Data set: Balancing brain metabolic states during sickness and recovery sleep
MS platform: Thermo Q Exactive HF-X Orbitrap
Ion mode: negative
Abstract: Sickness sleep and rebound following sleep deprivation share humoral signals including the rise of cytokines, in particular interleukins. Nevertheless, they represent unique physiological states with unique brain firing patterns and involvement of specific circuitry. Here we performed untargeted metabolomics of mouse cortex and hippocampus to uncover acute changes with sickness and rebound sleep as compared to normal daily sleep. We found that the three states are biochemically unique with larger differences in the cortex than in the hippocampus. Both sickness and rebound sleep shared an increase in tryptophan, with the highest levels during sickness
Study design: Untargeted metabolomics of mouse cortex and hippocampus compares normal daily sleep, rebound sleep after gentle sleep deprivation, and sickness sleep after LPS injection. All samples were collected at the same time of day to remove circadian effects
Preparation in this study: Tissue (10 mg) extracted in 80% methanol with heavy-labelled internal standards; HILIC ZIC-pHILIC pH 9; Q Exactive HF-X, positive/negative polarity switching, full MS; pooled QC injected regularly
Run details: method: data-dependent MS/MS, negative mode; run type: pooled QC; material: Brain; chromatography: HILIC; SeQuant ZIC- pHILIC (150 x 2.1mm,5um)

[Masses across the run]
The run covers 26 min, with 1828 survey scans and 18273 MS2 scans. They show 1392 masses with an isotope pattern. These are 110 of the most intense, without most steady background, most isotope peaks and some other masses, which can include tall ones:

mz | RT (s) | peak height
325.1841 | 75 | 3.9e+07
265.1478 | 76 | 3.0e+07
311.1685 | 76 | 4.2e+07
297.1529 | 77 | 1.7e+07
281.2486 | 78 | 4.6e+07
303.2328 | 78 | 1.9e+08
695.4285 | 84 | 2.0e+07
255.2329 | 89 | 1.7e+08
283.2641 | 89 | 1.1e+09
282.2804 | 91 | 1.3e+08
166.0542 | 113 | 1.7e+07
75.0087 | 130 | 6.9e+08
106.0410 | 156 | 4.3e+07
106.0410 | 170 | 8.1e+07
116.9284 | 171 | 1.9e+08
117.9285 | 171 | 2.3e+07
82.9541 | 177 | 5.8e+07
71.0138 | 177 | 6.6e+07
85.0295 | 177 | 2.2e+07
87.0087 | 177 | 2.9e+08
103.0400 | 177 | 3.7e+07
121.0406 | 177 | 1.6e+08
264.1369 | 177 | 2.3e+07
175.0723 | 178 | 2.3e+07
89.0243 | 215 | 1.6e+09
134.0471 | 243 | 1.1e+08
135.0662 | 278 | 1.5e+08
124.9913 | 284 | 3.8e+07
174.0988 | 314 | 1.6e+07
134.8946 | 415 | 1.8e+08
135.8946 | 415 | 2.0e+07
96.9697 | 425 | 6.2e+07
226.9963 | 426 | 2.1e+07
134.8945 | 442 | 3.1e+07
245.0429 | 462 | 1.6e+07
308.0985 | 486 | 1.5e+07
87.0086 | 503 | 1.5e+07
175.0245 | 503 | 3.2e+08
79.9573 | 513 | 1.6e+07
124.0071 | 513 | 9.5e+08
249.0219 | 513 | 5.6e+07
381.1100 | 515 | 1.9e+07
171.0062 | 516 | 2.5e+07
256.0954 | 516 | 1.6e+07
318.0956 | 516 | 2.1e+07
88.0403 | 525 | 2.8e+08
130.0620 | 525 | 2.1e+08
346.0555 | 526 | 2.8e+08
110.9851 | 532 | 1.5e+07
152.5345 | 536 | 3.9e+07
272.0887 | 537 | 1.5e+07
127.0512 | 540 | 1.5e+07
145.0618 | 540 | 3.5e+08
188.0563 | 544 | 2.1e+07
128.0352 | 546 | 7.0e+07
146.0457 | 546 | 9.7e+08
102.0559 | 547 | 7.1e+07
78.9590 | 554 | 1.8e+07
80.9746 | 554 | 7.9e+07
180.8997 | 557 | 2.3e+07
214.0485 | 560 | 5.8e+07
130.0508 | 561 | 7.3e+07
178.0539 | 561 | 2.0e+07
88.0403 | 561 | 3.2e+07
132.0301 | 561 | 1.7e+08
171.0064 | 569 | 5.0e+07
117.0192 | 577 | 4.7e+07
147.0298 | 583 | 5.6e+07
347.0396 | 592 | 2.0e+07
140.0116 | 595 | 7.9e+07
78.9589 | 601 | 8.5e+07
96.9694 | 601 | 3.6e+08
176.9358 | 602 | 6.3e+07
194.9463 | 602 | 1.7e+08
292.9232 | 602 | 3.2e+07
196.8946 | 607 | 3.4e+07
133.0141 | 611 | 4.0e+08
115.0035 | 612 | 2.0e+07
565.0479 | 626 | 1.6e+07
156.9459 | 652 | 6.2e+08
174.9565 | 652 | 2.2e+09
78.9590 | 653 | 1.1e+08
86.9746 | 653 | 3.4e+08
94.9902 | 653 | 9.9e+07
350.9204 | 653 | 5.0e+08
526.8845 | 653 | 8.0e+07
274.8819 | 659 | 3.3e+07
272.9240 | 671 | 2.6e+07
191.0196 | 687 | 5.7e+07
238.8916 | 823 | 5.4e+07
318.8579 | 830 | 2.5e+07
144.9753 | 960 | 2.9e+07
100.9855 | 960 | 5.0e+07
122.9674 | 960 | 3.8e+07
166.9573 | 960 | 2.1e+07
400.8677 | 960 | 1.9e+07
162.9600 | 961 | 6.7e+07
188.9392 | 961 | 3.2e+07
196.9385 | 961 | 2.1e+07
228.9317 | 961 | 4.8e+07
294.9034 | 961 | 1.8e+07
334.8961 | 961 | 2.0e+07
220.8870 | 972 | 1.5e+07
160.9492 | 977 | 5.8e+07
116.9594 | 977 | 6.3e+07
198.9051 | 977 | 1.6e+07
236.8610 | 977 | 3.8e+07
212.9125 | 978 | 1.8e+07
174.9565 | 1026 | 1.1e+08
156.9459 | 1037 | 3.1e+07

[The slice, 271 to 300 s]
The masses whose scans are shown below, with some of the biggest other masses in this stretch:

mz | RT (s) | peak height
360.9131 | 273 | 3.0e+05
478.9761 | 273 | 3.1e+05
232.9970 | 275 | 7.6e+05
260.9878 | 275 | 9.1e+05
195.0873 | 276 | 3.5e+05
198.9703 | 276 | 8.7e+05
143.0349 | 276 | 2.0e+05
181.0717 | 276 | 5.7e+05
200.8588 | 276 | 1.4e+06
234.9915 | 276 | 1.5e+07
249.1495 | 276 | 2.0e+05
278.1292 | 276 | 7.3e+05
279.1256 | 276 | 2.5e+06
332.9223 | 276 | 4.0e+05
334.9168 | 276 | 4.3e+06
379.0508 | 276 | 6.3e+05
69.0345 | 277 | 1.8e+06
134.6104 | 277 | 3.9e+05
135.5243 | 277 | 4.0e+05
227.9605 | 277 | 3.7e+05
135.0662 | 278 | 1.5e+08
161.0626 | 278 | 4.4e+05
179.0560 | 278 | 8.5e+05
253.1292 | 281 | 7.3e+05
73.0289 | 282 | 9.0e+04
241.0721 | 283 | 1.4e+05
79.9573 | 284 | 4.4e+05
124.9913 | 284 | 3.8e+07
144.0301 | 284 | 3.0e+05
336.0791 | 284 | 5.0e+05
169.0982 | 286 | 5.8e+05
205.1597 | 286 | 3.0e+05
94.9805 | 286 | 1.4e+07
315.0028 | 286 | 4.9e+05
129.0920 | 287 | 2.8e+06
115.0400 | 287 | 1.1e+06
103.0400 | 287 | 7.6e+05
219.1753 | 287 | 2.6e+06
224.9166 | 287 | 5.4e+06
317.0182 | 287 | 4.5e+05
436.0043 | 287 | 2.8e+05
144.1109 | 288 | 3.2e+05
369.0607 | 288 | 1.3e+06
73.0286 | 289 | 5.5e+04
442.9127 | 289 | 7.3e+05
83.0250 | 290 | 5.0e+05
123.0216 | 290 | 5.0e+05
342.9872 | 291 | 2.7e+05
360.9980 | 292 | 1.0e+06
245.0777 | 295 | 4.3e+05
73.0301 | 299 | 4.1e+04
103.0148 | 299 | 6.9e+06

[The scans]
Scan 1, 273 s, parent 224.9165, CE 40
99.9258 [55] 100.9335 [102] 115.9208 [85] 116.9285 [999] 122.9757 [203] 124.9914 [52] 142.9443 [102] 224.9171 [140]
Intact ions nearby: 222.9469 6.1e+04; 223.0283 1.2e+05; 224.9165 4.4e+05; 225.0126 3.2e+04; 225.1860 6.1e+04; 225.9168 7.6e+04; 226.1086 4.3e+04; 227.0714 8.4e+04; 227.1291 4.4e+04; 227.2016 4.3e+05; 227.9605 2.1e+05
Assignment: Reads as inorganic or metal-containing ion. (p = 0.80)

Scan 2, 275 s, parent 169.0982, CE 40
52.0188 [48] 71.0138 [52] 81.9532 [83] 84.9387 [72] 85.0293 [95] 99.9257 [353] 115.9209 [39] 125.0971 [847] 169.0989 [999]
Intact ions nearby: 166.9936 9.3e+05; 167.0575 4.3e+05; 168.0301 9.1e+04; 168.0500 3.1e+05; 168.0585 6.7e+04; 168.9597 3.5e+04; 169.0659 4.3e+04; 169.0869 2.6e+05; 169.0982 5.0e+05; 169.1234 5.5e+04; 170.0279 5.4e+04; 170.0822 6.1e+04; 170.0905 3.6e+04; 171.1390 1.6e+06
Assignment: Best ion formula, uncertain: C8H13N2O2-.

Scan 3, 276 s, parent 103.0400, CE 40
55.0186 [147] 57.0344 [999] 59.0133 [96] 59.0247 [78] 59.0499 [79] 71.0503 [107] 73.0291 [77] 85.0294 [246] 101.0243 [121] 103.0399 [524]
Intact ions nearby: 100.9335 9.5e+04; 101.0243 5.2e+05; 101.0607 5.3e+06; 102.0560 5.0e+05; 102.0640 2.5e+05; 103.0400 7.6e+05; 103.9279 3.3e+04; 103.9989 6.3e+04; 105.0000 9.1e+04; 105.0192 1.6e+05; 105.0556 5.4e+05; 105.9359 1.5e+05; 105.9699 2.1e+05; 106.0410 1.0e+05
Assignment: Composition C4H7O3-; not identified further. (p = 1.00).
Fragment ions: 103.0399 = precursor; 85.0294 = C4H5O2-; 73.0291 = C3H5O2-; 59.0499 = C3H7O-; 59.0133 = C2H3O2-; 57.0344 = C3H5O-; 55.0186 = C3H3O-

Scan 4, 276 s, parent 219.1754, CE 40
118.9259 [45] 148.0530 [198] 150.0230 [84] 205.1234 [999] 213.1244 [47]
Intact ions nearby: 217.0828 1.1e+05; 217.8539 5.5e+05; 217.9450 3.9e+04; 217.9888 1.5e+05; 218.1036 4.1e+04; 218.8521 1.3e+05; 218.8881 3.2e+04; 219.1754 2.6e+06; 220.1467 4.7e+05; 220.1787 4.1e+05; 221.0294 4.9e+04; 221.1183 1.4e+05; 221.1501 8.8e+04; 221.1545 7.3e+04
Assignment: Best ion formula, uncertain: C15H23O-. This scan alone may not settle the call. Some main peaks are unassigned, so the spectrum may be mixed.

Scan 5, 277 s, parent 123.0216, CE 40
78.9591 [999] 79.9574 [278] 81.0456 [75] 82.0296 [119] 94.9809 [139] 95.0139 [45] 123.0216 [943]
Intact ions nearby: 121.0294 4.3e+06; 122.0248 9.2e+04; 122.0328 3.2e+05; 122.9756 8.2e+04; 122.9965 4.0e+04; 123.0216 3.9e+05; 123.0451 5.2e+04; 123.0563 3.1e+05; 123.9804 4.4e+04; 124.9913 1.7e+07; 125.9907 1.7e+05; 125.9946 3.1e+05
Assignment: Best ion formula, uncertain: C4H8ClO2-. This ion alone may not settle the call. (p = 0.76) The spectrum may be mixed.
Fragment ions: 123.0216 = precursor; 78.9591 = CClO2-

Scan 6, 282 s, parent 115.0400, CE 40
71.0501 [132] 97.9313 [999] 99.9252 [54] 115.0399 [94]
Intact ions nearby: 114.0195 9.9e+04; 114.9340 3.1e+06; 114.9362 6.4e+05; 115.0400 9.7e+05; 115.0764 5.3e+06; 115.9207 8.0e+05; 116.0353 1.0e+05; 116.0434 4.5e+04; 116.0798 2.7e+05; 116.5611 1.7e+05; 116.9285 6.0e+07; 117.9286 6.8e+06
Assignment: Composition C5H7O3-; not identified further. The spectrum may be mixed.

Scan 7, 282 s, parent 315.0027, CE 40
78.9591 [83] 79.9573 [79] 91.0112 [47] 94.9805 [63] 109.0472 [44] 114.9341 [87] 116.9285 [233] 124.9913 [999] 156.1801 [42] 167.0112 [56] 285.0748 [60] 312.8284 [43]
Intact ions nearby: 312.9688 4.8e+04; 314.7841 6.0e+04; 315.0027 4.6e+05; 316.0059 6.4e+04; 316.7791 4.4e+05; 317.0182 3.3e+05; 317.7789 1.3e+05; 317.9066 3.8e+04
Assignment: Ranked ion formulas (unconfirmed): C8H11O11S-, score 0.10.

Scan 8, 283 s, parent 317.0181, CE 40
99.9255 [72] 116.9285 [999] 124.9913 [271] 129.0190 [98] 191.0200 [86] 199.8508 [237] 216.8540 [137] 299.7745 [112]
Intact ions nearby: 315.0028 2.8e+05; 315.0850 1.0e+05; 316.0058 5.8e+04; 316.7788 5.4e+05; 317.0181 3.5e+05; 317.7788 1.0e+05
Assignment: Reads as inorganic or metal-containing ion. (p = 0.80) The spectrum may be mixed.

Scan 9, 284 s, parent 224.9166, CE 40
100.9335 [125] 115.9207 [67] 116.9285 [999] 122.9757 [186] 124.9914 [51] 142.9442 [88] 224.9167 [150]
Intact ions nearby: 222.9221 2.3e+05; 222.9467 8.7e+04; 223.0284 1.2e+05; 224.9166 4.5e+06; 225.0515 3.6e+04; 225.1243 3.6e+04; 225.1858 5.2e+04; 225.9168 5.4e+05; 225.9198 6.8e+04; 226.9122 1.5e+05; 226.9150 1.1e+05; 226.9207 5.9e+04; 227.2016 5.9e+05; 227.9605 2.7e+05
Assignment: Reads as inorganic or metal-containing ion. (p = 0.80)

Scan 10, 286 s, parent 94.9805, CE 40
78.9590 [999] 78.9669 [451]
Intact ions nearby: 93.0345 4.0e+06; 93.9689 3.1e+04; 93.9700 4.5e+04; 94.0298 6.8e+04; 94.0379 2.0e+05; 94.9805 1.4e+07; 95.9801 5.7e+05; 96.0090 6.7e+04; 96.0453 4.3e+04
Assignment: Reads as inorganic or metal-containing ion. (p = 0.80)

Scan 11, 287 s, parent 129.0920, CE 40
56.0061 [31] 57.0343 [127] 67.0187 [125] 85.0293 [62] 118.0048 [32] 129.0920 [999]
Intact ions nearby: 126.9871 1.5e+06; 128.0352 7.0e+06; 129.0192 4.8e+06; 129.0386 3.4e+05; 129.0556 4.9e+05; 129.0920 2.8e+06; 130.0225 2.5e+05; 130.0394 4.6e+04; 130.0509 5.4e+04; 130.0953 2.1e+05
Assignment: Ion C7H13O2-, likely [M-H]- of C7H14O2; structure open. (p = 0.97). Likely class: Fatty Acyls.
Fragment ions: 129.0920 = precursor; 85.0293 = C4H5O2-; 67.0187 = C4H3O-; 57.0343 = C3H5O-

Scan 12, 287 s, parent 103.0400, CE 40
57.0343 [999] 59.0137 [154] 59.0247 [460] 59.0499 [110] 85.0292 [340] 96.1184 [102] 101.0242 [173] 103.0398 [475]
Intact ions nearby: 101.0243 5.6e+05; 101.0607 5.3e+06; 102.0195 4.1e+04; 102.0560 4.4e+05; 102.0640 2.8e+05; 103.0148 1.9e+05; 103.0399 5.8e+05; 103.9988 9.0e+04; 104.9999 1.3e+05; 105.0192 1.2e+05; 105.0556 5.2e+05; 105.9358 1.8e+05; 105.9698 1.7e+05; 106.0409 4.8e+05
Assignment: Composition C4H7O3-; not identified further. (p = 1.00).
Fragment ions: 103.0398 = precursor; 85.0292 = C4H5O2-; 59.0499 = C3H7O-; 59.0137 = C2H3O2-; 57.0343 = C3H5O-

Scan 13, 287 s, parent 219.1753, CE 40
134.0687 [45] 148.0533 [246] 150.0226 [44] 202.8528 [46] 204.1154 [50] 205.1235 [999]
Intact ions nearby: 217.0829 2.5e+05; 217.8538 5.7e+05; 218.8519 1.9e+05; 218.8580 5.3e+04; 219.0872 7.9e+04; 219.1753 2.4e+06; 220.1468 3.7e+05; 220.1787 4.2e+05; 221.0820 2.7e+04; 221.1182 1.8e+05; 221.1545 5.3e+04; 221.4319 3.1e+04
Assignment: Best ion formula, uncertain: C15H23O-. Some main peaks are unassigned, so the spectrum may be mixed.

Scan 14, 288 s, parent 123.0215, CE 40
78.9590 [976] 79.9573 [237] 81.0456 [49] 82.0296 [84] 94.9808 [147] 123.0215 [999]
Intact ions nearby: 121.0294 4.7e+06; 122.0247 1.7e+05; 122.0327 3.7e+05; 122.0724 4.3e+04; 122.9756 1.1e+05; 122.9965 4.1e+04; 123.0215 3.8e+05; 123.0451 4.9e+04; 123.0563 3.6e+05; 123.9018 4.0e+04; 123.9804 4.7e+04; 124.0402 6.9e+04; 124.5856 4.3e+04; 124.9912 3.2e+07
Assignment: Ion C3H8O3P-, likely [M-H]- of C3H9O3P; structure open. (p = 0.94). Likely class: Organic phosphonic acids and derivatives.
Structure candidates for C3H9O3P [M-H]-, most likely first: propylphosphonic acid, CCCP(=O)(O)O (27%); propan-2-ylphosphonic acid, CC(C)P(=O)(O)O (9%); none of these (64%)
Fragment ions: 123.0215 = precursor; 78.9590 = O3P-

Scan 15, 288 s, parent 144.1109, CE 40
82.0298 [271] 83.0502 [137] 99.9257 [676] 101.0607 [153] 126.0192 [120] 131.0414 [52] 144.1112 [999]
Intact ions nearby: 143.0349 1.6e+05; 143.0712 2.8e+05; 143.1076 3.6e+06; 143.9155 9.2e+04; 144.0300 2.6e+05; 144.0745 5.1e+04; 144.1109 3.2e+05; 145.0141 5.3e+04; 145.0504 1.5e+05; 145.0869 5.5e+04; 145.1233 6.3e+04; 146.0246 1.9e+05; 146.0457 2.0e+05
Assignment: Not annotated. The spectrum may be mixed.

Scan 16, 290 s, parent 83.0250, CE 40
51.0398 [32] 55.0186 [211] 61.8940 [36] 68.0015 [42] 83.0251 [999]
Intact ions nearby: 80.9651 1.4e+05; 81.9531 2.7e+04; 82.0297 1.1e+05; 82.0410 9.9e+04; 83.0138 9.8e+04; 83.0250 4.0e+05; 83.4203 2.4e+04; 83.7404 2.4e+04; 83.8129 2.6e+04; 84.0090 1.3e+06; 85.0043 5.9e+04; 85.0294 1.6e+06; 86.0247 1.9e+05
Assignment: Ion C3H3N2O-, likely [M-H]- of C3H4N2O; structure open.

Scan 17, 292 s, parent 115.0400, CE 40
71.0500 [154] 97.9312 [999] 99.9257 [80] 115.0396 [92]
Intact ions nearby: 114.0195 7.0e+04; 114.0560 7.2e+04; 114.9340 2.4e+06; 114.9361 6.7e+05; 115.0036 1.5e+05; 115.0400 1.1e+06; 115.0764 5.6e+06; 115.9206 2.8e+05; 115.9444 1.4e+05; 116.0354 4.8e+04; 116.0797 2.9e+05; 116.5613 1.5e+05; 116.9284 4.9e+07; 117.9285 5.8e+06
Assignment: Composition C5H7O3-; not identified further. The spectrum may be mixed.

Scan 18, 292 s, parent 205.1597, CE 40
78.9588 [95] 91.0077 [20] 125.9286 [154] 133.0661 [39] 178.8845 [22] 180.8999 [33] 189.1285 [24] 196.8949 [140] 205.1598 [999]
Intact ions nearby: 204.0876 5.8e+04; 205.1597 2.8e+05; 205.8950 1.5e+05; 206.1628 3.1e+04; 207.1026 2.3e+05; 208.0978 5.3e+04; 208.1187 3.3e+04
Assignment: Best ion formula, uncertain: C14H21O-. The call may need more than this one scan.

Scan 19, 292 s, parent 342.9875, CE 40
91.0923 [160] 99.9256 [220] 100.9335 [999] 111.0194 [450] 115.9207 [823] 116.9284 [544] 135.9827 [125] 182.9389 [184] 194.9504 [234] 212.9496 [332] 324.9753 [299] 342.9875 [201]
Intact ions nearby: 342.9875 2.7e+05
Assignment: Reads as inorganic or metal-containing ion. (p = 0.80)

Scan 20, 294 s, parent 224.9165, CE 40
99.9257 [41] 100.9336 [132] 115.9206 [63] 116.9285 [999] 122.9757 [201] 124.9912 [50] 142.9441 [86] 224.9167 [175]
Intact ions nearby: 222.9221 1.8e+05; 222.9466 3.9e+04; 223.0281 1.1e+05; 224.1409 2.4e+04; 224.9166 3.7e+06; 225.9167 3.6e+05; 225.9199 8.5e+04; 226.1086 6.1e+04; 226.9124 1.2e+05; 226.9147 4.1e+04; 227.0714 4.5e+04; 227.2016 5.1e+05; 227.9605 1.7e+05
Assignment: Reads as inorganic or metal-containing ion. (p = 0.80)

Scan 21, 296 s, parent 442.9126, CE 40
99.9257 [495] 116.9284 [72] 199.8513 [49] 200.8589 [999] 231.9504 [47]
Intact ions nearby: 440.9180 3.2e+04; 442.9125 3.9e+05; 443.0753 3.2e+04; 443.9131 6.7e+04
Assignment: Reads as inorganic or metal-containing ion. (p = 0.80)

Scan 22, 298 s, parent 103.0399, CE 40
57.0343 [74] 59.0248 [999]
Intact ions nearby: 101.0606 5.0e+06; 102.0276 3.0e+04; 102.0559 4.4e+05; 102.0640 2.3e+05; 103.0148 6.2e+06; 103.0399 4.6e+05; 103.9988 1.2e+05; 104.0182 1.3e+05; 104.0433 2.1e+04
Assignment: Composition C4H7O3-; not identified further. Some main peaks are unassigned, so the spectrum may be mixed. The spectrum may be mixed.

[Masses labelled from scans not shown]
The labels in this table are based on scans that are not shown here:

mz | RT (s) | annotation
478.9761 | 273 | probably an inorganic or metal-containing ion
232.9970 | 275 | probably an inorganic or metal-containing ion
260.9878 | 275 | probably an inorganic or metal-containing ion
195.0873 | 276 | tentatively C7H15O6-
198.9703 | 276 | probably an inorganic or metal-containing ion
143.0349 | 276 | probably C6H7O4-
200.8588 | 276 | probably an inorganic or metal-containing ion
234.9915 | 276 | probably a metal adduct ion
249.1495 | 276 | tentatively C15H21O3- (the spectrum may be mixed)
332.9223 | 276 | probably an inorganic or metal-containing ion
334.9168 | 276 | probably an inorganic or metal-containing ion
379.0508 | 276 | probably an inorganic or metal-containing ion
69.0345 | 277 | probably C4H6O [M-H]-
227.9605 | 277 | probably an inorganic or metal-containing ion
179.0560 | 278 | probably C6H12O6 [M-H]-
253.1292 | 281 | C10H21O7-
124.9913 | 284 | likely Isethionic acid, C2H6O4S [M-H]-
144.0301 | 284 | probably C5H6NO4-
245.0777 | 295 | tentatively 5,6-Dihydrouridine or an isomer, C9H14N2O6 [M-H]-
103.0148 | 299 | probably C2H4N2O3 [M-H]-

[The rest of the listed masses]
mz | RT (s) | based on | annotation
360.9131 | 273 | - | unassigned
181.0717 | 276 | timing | probably [M+HCOO]- of the molecule that gives 195.0873 (tentatively C5H12O4)
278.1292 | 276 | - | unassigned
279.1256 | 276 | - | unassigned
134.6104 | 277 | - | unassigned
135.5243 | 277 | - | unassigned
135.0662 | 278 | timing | probably [M-H]- of the molecule that gives 195.0873 (tentatively C5H12O4)
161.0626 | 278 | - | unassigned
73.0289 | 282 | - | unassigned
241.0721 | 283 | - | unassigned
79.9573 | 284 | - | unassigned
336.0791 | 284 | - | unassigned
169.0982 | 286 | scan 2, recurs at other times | tentatively C8H13N2O2- (perhaps background, or a peak's tail)
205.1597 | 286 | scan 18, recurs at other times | tentatively C14H21O- (perhaps background, or a peak's tail)
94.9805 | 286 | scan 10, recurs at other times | probably an inorganic or metal-containing ion (perhaps background, or a peak's tail)
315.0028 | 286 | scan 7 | unassigned
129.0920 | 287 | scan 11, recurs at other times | probably C7H14O2 [M-H]- (perhaps background, or a peak's tail)
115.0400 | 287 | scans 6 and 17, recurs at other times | probably C5H7O3- (the spectrum may be mixed) (perhaps background, or a peak's tail)
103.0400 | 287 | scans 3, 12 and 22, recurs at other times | C4H7O3- (perhaps background, or a peak's tail)
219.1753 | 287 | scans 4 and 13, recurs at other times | tentatively C15H23O- (the spectrum may be mixed) (perhaps background, or a peak's tail)
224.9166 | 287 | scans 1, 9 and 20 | probably an inorganic or metal-containing ion
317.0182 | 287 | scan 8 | probably an inorganic or metal-containing ion
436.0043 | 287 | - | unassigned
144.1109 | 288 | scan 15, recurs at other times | unassigned (perhaps background, or a peak's tail)
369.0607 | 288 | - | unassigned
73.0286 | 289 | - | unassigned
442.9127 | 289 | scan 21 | probably an inorganic or metal-containing ion
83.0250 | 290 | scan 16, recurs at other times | probably C3H4N2O [M-H]- (perhaps background, or a peak's tail)
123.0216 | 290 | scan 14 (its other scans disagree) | probably C3H9O3P [M-H]-
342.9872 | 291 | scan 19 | probably an inorganic or metal-containing ion
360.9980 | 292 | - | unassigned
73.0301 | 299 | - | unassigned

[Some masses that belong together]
- At 276 s, 3 masses probably come from one molecule, C5H12O4: 195.0873 [M+CH3COO]-, 135.0662 [M-H]- and 181.0717 [M+HCOO]-.